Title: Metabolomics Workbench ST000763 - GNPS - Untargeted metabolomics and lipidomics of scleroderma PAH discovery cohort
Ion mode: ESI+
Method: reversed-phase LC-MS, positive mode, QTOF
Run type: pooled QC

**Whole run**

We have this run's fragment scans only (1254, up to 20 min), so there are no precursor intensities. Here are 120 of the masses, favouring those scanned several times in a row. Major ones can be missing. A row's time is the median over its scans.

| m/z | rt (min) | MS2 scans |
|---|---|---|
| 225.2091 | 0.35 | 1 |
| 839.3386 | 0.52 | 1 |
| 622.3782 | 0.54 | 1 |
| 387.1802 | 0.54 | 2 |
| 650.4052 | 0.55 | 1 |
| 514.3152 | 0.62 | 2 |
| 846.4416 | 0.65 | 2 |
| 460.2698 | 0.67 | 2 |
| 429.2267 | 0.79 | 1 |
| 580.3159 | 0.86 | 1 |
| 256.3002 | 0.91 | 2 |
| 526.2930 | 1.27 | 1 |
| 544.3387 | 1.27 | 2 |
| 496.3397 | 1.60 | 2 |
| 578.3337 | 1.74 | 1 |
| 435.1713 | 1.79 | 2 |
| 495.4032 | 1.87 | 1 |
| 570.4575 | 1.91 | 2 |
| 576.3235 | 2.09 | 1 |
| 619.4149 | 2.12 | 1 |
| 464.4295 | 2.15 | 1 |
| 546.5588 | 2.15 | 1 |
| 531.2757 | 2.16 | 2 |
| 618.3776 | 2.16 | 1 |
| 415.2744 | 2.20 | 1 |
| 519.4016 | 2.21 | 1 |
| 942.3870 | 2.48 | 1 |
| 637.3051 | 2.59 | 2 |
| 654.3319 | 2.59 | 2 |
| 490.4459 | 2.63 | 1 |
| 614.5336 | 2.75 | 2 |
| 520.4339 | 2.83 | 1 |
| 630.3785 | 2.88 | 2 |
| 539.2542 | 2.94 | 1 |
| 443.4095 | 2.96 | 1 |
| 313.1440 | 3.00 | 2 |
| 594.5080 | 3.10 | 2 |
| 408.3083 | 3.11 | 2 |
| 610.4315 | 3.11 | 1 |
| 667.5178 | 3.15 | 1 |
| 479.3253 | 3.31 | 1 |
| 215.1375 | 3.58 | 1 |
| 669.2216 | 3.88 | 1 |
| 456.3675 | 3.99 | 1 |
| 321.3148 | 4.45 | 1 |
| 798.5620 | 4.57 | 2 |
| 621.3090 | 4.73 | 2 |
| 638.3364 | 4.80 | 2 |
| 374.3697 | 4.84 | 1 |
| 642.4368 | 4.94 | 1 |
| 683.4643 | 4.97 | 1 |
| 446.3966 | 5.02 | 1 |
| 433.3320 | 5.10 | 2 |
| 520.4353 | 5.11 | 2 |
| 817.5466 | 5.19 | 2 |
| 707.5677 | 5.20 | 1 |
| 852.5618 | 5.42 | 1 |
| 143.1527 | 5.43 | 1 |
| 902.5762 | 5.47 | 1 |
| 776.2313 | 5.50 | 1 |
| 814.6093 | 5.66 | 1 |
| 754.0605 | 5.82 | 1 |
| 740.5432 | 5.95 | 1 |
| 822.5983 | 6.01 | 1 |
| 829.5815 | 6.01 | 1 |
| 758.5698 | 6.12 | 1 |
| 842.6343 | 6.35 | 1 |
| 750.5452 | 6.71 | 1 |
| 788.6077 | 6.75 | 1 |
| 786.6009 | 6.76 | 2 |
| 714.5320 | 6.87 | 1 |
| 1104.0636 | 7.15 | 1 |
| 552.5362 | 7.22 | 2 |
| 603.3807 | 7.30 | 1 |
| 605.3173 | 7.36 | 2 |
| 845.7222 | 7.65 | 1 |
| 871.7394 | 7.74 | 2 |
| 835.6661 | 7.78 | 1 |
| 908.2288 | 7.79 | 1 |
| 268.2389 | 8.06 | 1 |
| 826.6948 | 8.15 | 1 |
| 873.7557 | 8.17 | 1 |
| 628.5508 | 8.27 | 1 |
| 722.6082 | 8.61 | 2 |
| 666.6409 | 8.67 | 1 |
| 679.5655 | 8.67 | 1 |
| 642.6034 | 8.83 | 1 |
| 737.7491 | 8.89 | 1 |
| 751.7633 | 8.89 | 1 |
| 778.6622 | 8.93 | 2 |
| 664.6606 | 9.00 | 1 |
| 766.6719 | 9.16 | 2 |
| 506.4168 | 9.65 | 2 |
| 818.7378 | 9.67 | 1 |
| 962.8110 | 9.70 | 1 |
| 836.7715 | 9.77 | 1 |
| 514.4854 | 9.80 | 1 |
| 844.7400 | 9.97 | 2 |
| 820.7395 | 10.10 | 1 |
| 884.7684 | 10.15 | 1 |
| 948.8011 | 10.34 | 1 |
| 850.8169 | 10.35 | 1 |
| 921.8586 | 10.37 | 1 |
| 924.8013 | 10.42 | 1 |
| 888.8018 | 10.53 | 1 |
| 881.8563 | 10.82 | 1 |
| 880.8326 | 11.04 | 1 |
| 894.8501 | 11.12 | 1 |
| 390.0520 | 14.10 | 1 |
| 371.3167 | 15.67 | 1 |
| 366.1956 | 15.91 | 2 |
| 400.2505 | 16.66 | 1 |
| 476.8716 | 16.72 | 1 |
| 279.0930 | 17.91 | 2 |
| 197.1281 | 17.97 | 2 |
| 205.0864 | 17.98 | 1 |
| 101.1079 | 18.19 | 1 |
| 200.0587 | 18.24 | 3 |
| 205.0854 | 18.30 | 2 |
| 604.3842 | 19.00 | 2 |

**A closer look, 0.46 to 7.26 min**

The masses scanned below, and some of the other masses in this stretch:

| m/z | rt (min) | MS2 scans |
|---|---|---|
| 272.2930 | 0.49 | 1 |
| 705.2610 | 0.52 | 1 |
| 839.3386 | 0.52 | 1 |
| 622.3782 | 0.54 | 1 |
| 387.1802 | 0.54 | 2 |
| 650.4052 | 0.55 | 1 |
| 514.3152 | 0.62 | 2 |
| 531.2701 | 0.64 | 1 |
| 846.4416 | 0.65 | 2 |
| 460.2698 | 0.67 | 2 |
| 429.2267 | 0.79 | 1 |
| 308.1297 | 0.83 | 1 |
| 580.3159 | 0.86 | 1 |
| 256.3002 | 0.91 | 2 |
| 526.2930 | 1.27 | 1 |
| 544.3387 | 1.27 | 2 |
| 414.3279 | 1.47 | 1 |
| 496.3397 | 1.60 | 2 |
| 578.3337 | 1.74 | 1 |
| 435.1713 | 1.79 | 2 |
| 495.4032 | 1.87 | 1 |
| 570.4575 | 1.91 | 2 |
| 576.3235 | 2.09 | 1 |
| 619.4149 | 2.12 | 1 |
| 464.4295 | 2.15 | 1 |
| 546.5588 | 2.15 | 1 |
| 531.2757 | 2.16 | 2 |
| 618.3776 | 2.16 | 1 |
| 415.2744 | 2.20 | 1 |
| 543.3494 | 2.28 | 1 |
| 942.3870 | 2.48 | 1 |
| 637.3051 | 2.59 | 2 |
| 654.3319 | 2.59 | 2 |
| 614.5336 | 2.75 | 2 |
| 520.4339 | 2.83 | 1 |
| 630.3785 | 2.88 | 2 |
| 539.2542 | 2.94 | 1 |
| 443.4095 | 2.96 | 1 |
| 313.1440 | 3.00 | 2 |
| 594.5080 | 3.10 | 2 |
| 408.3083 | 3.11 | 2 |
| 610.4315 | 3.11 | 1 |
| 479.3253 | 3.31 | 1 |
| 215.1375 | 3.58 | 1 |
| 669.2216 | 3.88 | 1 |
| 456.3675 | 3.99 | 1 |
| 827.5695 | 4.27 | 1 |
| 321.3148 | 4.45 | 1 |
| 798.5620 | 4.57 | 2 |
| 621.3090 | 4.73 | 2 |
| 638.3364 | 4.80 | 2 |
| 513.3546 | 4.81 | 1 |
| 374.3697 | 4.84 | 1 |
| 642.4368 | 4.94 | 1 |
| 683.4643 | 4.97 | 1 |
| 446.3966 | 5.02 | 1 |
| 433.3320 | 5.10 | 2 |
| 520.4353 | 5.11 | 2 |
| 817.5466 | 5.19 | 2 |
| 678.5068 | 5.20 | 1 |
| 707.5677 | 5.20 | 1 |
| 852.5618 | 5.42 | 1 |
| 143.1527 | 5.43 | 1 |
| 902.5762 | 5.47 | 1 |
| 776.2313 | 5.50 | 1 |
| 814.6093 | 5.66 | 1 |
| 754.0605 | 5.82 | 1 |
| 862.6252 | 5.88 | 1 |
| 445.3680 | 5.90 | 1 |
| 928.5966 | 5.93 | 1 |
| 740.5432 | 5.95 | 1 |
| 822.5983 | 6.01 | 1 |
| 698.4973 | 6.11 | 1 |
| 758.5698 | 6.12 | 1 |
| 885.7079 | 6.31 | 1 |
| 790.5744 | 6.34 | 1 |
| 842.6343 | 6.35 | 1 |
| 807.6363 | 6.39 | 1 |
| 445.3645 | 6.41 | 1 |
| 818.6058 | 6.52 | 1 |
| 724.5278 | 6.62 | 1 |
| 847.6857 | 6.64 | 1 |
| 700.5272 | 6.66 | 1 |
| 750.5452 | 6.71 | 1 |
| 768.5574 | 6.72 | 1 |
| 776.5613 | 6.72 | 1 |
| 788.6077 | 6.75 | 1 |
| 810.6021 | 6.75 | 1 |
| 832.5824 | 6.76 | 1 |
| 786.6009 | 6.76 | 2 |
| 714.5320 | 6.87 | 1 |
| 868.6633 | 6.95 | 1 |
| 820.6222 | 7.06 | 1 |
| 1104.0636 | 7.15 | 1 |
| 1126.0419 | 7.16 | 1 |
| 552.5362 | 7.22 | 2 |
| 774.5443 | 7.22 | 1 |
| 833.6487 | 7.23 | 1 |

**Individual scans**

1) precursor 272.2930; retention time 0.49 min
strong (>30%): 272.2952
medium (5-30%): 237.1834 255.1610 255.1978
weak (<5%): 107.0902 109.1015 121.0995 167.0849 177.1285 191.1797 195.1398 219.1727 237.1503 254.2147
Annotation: No formula scored well. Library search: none.

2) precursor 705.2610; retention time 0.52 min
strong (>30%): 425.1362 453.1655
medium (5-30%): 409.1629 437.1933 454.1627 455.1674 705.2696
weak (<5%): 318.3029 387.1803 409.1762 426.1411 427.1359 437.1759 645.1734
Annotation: Tentative formulas, best first: C35H40F3N2O10+, score 0.81. If right, neutral C35H39F3N2O10, [M+H]+. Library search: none.

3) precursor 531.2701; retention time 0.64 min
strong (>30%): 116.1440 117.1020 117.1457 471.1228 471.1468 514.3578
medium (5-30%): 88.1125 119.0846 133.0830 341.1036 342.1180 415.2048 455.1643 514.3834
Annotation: Low-mass fragments fit 117.1020 C5H13N2O+, 116.1440 C7H18N+, 88.1125 C5H14N+. No formula scored well. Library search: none.

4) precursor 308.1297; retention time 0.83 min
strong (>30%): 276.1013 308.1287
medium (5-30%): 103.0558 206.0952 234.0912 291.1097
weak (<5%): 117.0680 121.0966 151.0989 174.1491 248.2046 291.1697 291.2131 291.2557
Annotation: Tentative formulas, best first: C19H18NO3+, score 0.27. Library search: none.

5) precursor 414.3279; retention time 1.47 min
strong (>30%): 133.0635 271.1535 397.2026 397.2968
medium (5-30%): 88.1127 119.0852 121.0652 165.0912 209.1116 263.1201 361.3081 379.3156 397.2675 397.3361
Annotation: Low-mass fragments fit 119.0852 C9H11+, 88.1127 C5H14N+. No formula scored well. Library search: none.

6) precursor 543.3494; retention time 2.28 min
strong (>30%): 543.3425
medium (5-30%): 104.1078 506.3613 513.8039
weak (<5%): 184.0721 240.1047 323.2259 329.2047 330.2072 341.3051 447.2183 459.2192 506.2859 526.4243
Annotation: Low-mass fragments fit 104.1078 C5H14NO+. Commonly read as 104.1078 (choline), though other structures fit. No formula scored well. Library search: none.

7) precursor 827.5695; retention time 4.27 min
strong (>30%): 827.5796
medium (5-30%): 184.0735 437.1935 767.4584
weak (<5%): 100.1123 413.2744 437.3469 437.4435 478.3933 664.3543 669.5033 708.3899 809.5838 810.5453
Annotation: Neutral losses: NH3 to 810.5453. Low-mass fragments fit 100.1123 C6H14N+. No formula scored well. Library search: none.

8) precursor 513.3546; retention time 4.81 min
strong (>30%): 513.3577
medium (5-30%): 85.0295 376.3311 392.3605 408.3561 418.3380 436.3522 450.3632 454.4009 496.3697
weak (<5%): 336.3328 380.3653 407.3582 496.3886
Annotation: Low-mass fragments fit 85.0295 C4H5O2+. No formula scored well. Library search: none.

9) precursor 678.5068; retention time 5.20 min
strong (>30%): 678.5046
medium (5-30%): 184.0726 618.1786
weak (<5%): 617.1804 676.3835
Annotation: A weak lead: PC 28:0, C36H72NO8P, [M+H]+.
Peaks:
m/z 184.0726 C5H15NO4P+
m/z 678.5046 precursor

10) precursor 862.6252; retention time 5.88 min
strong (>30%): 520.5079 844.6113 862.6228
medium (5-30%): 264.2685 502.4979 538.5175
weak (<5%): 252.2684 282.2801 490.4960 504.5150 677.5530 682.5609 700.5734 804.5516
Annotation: A weak lead: Hex2Cer 34:1;O2, C46H87NO13, [M+H]+.
Peaks:
m/z 264.2685 C18H34N+
m/z 502.4979 C34H64NO+
m/z 520.5079 C34H66NO2+
m/z 538.5175 C34H68NO3+
m/z 682.5609 C40H76NO7+
m/z 844.6113 C46H86NO12+
m/z 862.6228 precursor

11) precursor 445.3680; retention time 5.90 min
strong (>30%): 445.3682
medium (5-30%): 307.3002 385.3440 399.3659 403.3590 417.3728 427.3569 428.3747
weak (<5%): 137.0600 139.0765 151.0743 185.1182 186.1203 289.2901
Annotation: Composition C29H49O3+; not identified further.
Peaks:
m/z 137.0600 C8H9O2+
m/z 139.0765 C8H11O2+
m/z 185.1182 C10H17O3+
m/z 289.2901 C21H37+
m/z 307.3002 C21H39O+
m/z 403.3590 C27H47O2+
m/z 417.3728 C28H49O2+
m/z 427.3569 C29H47O2+
m/z 445.3682 precursor
Structure candidates for C29H48O3 [M+H]+, most likely first:
CC(=O)Oc1cc(C)c2c(c1)CCC(C)(CCCC(C)CCCC(C)CCCC(C)C)O2 0.10
CC(=CCC1=C(C)C(=O)C2(C)OC2(C)C1=O)CCCC(C)CCCC(C)CCCC(C)C 0.04
something else 0.86

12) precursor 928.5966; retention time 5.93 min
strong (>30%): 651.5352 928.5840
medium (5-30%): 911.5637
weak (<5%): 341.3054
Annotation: A weak lead: PI 40:6, C49H83O13P, [M+NH4]+.
Peaks:
m/z 911.5637 C49H84O13P+
m/z 928.5840 precursor

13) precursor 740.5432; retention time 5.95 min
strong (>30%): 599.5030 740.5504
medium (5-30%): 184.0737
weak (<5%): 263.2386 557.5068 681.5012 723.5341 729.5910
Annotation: Tentative formulas, best first: C45H74NO7+, score 0.11. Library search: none.

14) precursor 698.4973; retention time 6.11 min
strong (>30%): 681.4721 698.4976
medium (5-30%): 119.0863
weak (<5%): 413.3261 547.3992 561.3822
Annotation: Tentative composition C42H68NO7+.
Peaks:
m/z 119.0863 C9H11+
m/z 547.3992 C33H55O6+
m/z 681.4721 C42H65O7+
m/z 698.4976 precursor
Structure candidates for C42H64O7 [M+NH4]+, most likely first:
CCCCCCCCCCCCCCCCCC(=O)OCC(O)C1OC(c2ccc(C)c(C)c2)OC2COC(c3ccc(C)c(C)c3)OC21 0.14
something else 0.86

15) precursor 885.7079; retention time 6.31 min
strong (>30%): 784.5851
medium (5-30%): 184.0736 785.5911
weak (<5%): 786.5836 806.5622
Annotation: Probably PC 42:3, C50H94NO8P, as [M+NH4]+.
Peaks:
m/z 184.0736 C5H15NO4P+
m/z 784.5851 C44H83NO8P+

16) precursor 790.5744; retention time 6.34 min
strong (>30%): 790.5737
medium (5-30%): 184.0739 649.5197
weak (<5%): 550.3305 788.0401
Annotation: Probably PC O-38:7, C46H80NO7P, as [M+H]+.
Peaks:
m/z 184.0739 C5H15NO4P+
m/z 550.3305 C30H49NO6P+
m/z 790.5737 precursor

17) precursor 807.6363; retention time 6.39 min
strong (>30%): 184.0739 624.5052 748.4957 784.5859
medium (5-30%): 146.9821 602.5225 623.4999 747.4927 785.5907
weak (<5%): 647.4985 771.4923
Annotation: A weak lead: SM 42:5;O2, C47H87N2O6P, [M+H]+.

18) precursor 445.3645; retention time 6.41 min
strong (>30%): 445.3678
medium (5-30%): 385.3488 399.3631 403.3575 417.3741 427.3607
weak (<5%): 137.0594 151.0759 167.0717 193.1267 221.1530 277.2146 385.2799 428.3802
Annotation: Composition C29H49O3+; not identified further. This scan alone may not settle the call.
Peaks:
m/z 137.0594 C8H9O2+
m/z 151.0759 C9H11O2+
m/z 221.1530 C14H21O2+
m/z 385.3488 C27H45O+
m/z 399.3631 C28H47O+
m/z 403.3575 C27H47O2+
m/z 417.3741 C28H49O2+
m/z 427.3607 C29H47O2+
m/z 445.3678 precursor
Structure candidates for C29H48O3 [M+H]+, most likely first:
CC(=O)Oc1cc(C)c2c(c1)CCC(C)(CCCC(C)CCCC(C)CCCC(C)C)O2 0.08
CC(=CCC1=C(C)C(=O)C2(C)OC2(C)C1=O)CCCC(C)CCCC(C)CCCC(C)C 0.03
something else 0.89

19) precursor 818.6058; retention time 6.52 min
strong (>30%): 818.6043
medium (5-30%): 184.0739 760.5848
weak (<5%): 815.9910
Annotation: Tentative composition C48H85NO7P+. This scan alone may not settle the call.

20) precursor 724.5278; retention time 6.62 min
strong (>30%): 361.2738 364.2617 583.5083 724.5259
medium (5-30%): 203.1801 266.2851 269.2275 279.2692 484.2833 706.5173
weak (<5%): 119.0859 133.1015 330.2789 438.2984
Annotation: A weak lead: PE O-36:5, C41H74NO7P, [M+H]+.
Peaks:
m/z 203.1801 C15H23+
m/z 266.2851 C18H36N+
m/z 269.2275 C20H29+
m/z 279.2692 C19H35O+
m/z 361.2738 C23H37O3+
m/z 438.2984 C21H45NO6P+
m/z 484.2833 C25H43NO6P+
m/z 583.5083 C39H67O3+
m/z 706.5173 C41H73NO6P+
m/z 724.5259 precursor

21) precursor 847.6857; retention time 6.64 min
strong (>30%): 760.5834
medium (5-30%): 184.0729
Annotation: A weak lead: PC 39:1, C47H92NO8P, [M+NH4]+. This scan alone may not settle the call.
Peaks:
m/z 184.0729 C5H15NO4P+
m/z 760.5834 C42H83NO8P+

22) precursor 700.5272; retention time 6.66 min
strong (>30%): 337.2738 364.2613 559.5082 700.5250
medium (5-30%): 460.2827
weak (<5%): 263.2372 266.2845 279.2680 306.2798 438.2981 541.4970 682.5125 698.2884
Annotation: A weak lead: PE O-34:3, C39H74NO7P, [M+H]+.
Peaks:
m/z 279.2680 C19H35O+
m/z 337.2738 C21H37O3+
m/z 364.2613 C18H39NO4P+
m/z 460.2827 C23H43NO6P+
m/z 559.5082 C37H67O3+
m/z 700.5250 precursor

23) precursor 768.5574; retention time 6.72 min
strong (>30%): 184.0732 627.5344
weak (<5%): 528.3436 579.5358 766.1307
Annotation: Tentative composition C43H79NO8P+.
Peaks:
m/z 184.0732 C5H15NO4P+
m/z 579.5358 C37H71O4+
m/z 627.5344 C41H71O4+

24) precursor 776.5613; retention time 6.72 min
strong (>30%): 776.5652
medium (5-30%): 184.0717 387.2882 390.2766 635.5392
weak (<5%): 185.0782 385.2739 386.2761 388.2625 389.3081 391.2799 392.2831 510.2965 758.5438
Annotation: Composition C45H79NO7P+; not identified further.

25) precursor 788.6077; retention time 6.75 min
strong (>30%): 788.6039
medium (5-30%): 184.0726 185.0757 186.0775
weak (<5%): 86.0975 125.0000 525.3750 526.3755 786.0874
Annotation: Composition C44H85NO8P+; not identified further. The selected precursor is its M+2 isotope peak.

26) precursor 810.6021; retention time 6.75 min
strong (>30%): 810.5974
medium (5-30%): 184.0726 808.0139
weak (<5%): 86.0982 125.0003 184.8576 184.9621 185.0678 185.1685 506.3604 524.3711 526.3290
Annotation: PC 38:4, C46H84NO8P, [M+H]+; phosphatidylcholine by its class-specific fragments.
Peaks:
m/z 125.0003 C2H6O4P+
m/z 184.0726 C5H15NO4P+
m/z 524.3711 C26H55NO7P+
m/z 810.5974 precursor

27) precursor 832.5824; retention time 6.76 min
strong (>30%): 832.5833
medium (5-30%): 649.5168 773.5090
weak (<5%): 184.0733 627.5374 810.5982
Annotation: Appears at about the same time as scan 26, and the two masses fit one molecule, C46H84NO8P, as [M+H]+ there and [M+Na]+ here. That would make the ion C46H84NNaO8P+.
Peaks:
m/z 773.5090 C43H75NaO8P+
m/z 832.5833 precursor

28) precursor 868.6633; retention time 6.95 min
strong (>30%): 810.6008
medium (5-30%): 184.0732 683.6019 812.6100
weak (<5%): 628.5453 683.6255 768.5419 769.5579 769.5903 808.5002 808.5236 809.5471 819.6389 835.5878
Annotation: Tentative composition C49H92N2O8P+. The selected precursor is its M+1 isotope peak.

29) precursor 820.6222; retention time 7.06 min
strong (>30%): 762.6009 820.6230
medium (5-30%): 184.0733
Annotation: Tentative composition C48H87NO7P+. This scan alone may not settle the call.

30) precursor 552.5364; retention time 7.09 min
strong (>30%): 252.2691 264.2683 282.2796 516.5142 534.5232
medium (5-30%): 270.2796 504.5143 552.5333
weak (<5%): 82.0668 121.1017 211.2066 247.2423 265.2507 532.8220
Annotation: Level 3: Cer 18:1;O2/17:0 | C35H69NO3 | [M+H]+.
Peaks:
m/z 252.2691 C17H34N+
m/z 264.2683 C18H34N+
m/z 270.2796 C17H36NO+
m/z 282.2796 C18H36NO+
m/z 504.5143 C34H66NO+
m/z 516.5142 C35H66NO+
m/z 534.5232 C35H68NO2+
m/z 552.5333 precursor

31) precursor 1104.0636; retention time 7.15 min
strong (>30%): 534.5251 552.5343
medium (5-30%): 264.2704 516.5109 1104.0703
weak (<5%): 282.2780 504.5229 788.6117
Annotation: Comes out with scan 30, and together they fit one molecule, C35H69NO3, as [M+H]+ there and [2M+H]+ here. That would make the ion C70H139N2O6+.

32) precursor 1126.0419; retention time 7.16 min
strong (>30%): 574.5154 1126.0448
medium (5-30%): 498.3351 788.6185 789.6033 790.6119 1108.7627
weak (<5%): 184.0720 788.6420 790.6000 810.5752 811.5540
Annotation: Appears at about the same time as scan 30, and together they fit one molecule, C35H69NO3, as [M+H]+ there and [2M+Na]+ here. So this ion is probably C70H138N2NaO6+.

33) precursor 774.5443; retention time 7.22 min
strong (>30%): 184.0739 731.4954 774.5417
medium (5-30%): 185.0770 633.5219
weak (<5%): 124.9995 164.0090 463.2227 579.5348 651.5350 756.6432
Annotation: Tentative composition C43H78NNaO7P+. This scan alone may not settle the call.
Peaks:
m/z 633.5219 C41H70NaO3+
m/z 731.4954 C41H73NaO7P+
m/z 774.5417 precursor

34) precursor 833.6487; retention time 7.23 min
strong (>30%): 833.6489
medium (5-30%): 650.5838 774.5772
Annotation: Lipid SM 42:3;O2 (C47H91N2O6P, [M+Na]+); chains and positions are not fixed.
Peaks:
m/z 774.5772 C44H82NNaO6P+
m/z 833.6489 precursor

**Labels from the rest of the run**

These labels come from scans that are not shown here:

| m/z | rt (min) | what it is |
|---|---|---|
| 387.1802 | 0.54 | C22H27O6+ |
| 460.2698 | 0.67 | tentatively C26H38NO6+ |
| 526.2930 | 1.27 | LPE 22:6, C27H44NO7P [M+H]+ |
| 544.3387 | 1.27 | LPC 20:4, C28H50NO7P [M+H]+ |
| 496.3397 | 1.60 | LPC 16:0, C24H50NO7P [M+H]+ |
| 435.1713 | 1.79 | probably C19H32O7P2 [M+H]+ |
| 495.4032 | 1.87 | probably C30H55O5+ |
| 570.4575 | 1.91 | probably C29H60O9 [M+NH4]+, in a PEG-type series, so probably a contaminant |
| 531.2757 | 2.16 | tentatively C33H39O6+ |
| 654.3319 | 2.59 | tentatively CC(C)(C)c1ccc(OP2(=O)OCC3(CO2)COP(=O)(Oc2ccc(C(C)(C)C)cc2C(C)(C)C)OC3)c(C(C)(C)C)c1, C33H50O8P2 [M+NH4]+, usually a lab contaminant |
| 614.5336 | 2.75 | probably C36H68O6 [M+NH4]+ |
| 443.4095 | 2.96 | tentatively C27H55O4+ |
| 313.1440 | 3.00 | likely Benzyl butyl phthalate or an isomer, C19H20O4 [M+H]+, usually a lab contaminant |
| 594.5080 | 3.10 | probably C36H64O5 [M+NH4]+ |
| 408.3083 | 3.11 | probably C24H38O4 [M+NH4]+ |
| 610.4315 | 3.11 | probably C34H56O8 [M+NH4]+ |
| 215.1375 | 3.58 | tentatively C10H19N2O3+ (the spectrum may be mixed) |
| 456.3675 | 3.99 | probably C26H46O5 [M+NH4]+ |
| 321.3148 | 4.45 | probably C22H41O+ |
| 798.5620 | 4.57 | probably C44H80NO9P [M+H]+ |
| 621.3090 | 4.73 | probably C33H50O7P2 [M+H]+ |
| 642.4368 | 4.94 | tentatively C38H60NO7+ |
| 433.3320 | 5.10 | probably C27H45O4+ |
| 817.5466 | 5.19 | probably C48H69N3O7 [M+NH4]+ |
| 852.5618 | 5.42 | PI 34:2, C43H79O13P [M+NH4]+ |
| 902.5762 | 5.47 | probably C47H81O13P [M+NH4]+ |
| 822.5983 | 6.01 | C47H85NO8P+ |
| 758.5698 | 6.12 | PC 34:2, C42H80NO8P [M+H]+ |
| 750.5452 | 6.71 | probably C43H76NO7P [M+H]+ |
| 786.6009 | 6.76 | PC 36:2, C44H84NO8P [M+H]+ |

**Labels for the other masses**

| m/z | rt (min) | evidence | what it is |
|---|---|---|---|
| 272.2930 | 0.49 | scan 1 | unlabelled |
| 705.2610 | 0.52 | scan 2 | unlabelled |
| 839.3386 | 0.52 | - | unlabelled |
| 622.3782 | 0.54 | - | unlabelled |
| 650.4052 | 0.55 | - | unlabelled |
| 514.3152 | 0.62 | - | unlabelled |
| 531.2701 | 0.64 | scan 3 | unlabelled |
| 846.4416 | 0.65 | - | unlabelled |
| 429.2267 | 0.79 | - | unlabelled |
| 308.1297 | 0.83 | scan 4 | unlabelled |
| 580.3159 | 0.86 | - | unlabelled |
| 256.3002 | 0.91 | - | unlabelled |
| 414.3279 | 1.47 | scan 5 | unlabelled |
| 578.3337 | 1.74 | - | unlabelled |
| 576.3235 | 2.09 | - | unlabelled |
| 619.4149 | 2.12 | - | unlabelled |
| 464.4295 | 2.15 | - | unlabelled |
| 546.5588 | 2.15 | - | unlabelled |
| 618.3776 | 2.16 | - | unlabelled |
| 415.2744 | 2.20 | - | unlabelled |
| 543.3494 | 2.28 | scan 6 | unlabelled |
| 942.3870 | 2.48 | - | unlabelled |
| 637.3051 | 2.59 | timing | probably [M+H]+ of the molecule that gives 654.3319 (C33H50O8P2), usually a lab contaminant |
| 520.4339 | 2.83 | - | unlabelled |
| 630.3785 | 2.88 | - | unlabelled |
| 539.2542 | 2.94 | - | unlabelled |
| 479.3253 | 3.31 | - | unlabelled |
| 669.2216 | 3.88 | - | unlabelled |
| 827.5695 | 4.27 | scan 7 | unlabelled |
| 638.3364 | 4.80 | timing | probably [M+NH4]+ of the molecule that gives 621.3090 (C33H50O7P2) |
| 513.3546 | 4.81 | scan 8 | unlabelled |
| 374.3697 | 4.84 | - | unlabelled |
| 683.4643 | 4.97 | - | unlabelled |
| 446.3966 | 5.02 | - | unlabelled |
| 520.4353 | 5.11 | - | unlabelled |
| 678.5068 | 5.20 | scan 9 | tentatively PC 28:0, C36H72NO8P [M+H]+ |
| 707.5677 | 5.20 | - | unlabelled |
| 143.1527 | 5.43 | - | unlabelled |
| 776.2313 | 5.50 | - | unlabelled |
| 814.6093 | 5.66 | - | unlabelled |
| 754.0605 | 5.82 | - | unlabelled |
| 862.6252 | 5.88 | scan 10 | tentatively Hex2Cer 34:1;O2, C46H87NO13 [M+H]+ |
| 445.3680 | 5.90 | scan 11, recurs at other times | C29H49O3+ (perhaps background, or a peak's tail) |
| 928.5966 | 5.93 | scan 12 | tentatively PI 40:6, C49H83O13P [M+NH4]+ |
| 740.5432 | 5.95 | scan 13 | unlabelled |
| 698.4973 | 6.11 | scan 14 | tentatively C42H68NO7+ |
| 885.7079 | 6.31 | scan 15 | likely PC 42:3, C50H94NO8P [M+NH4]+ |
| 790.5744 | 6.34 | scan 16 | likely PC O-38:7, C46H80NO7P [M+H]+ |
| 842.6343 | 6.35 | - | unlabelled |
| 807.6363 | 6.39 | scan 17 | tentatively SM 42:5;O2, C47H87N2O6P [M+H]+ |
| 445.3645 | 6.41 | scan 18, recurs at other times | probably C29H49O3+ (perhaps background, or a peak's tail) |
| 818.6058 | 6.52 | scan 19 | tentatively C48H85NO7P+ |
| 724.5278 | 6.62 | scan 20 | tentatively PE O-36:5, C41H74NO7P [M+H]+ |
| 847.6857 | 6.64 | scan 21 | tentatively PC 39:1, C47H92NO8P [M+NH4]+ |
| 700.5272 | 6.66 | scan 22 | tentatively PE O-34:3, C39H74NO7P [M+H]+ |
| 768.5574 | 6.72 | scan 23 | tentatively C43H79NO8P+ |
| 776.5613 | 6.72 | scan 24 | probably C45H79NO7P+ |
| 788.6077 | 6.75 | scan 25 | perhaps an isotope peak of C44H85NO8P+ |
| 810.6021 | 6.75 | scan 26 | PC 38:4, C46H84NO8P [M+H]+ |
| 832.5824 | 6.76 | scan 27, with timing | probably [M+Na]+ of the molecule that gives 810.6021 (PC 38:4) |
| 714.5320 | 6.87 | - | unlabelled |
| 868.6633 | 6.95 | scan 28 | perhaps an isotope peak of C49H92N2O8P+ |
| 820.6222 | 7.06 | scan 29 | tentatively C48H87NO7P+ |
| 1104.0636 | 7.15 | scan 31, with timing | probably [2M+H]+ of the molecule that gives 552.5362 (Cer 18:1;O2/17:0) |
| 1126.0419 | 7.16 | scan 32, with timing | probably [2M+Na]+ of the molecule that gives 552.5362 (Cer 18:1;O2/17:0) |
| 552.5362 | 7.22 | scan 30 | Cer 18:1;O2/17:0, C35H69NO3 [M+H]+ |
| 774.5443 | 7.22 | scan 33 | tentatively C43H78NNaO7P+ |
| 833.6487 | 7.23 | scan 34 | SM 42:3;O2, C47H91N2O6P [M+Na]+ |

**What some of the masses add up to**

- At 2.59 min, 2 masses probably come from one molecule, tentatively CC(C)(C)c1ccc(OP2(=O)OCC3(CO2)COP(=O)(Oc2ccc(C(C)(C)C)cc2C(C)(C)C)OC3)c(C(C)(C)C)c1 (C33H50O8P2), usually a lab contaminant: 654.3319 [M+NH4]+ and 637.3051 [M+H]+.
- At 4.73 min, 2 masses probably come from one molecule, C33H50O7P2: 621.3090 [M+H]+ and 638.3364 [M+NH4]+.
- At 6.75 min, 2 masses probably come from one molecule, PC 38:4 (C46H84NO8P): 810.6021 [M+H]+ and 832.5824 [M+Na]+.
- At 7.22 min, 3 masses probably come from one molecule, Cer 18:1;O2/17:0 (C35H69NO3): 552.5362 [M+H]+, 1104.0636 [2M+H]+ and 1126.0419 [2M+Na]+.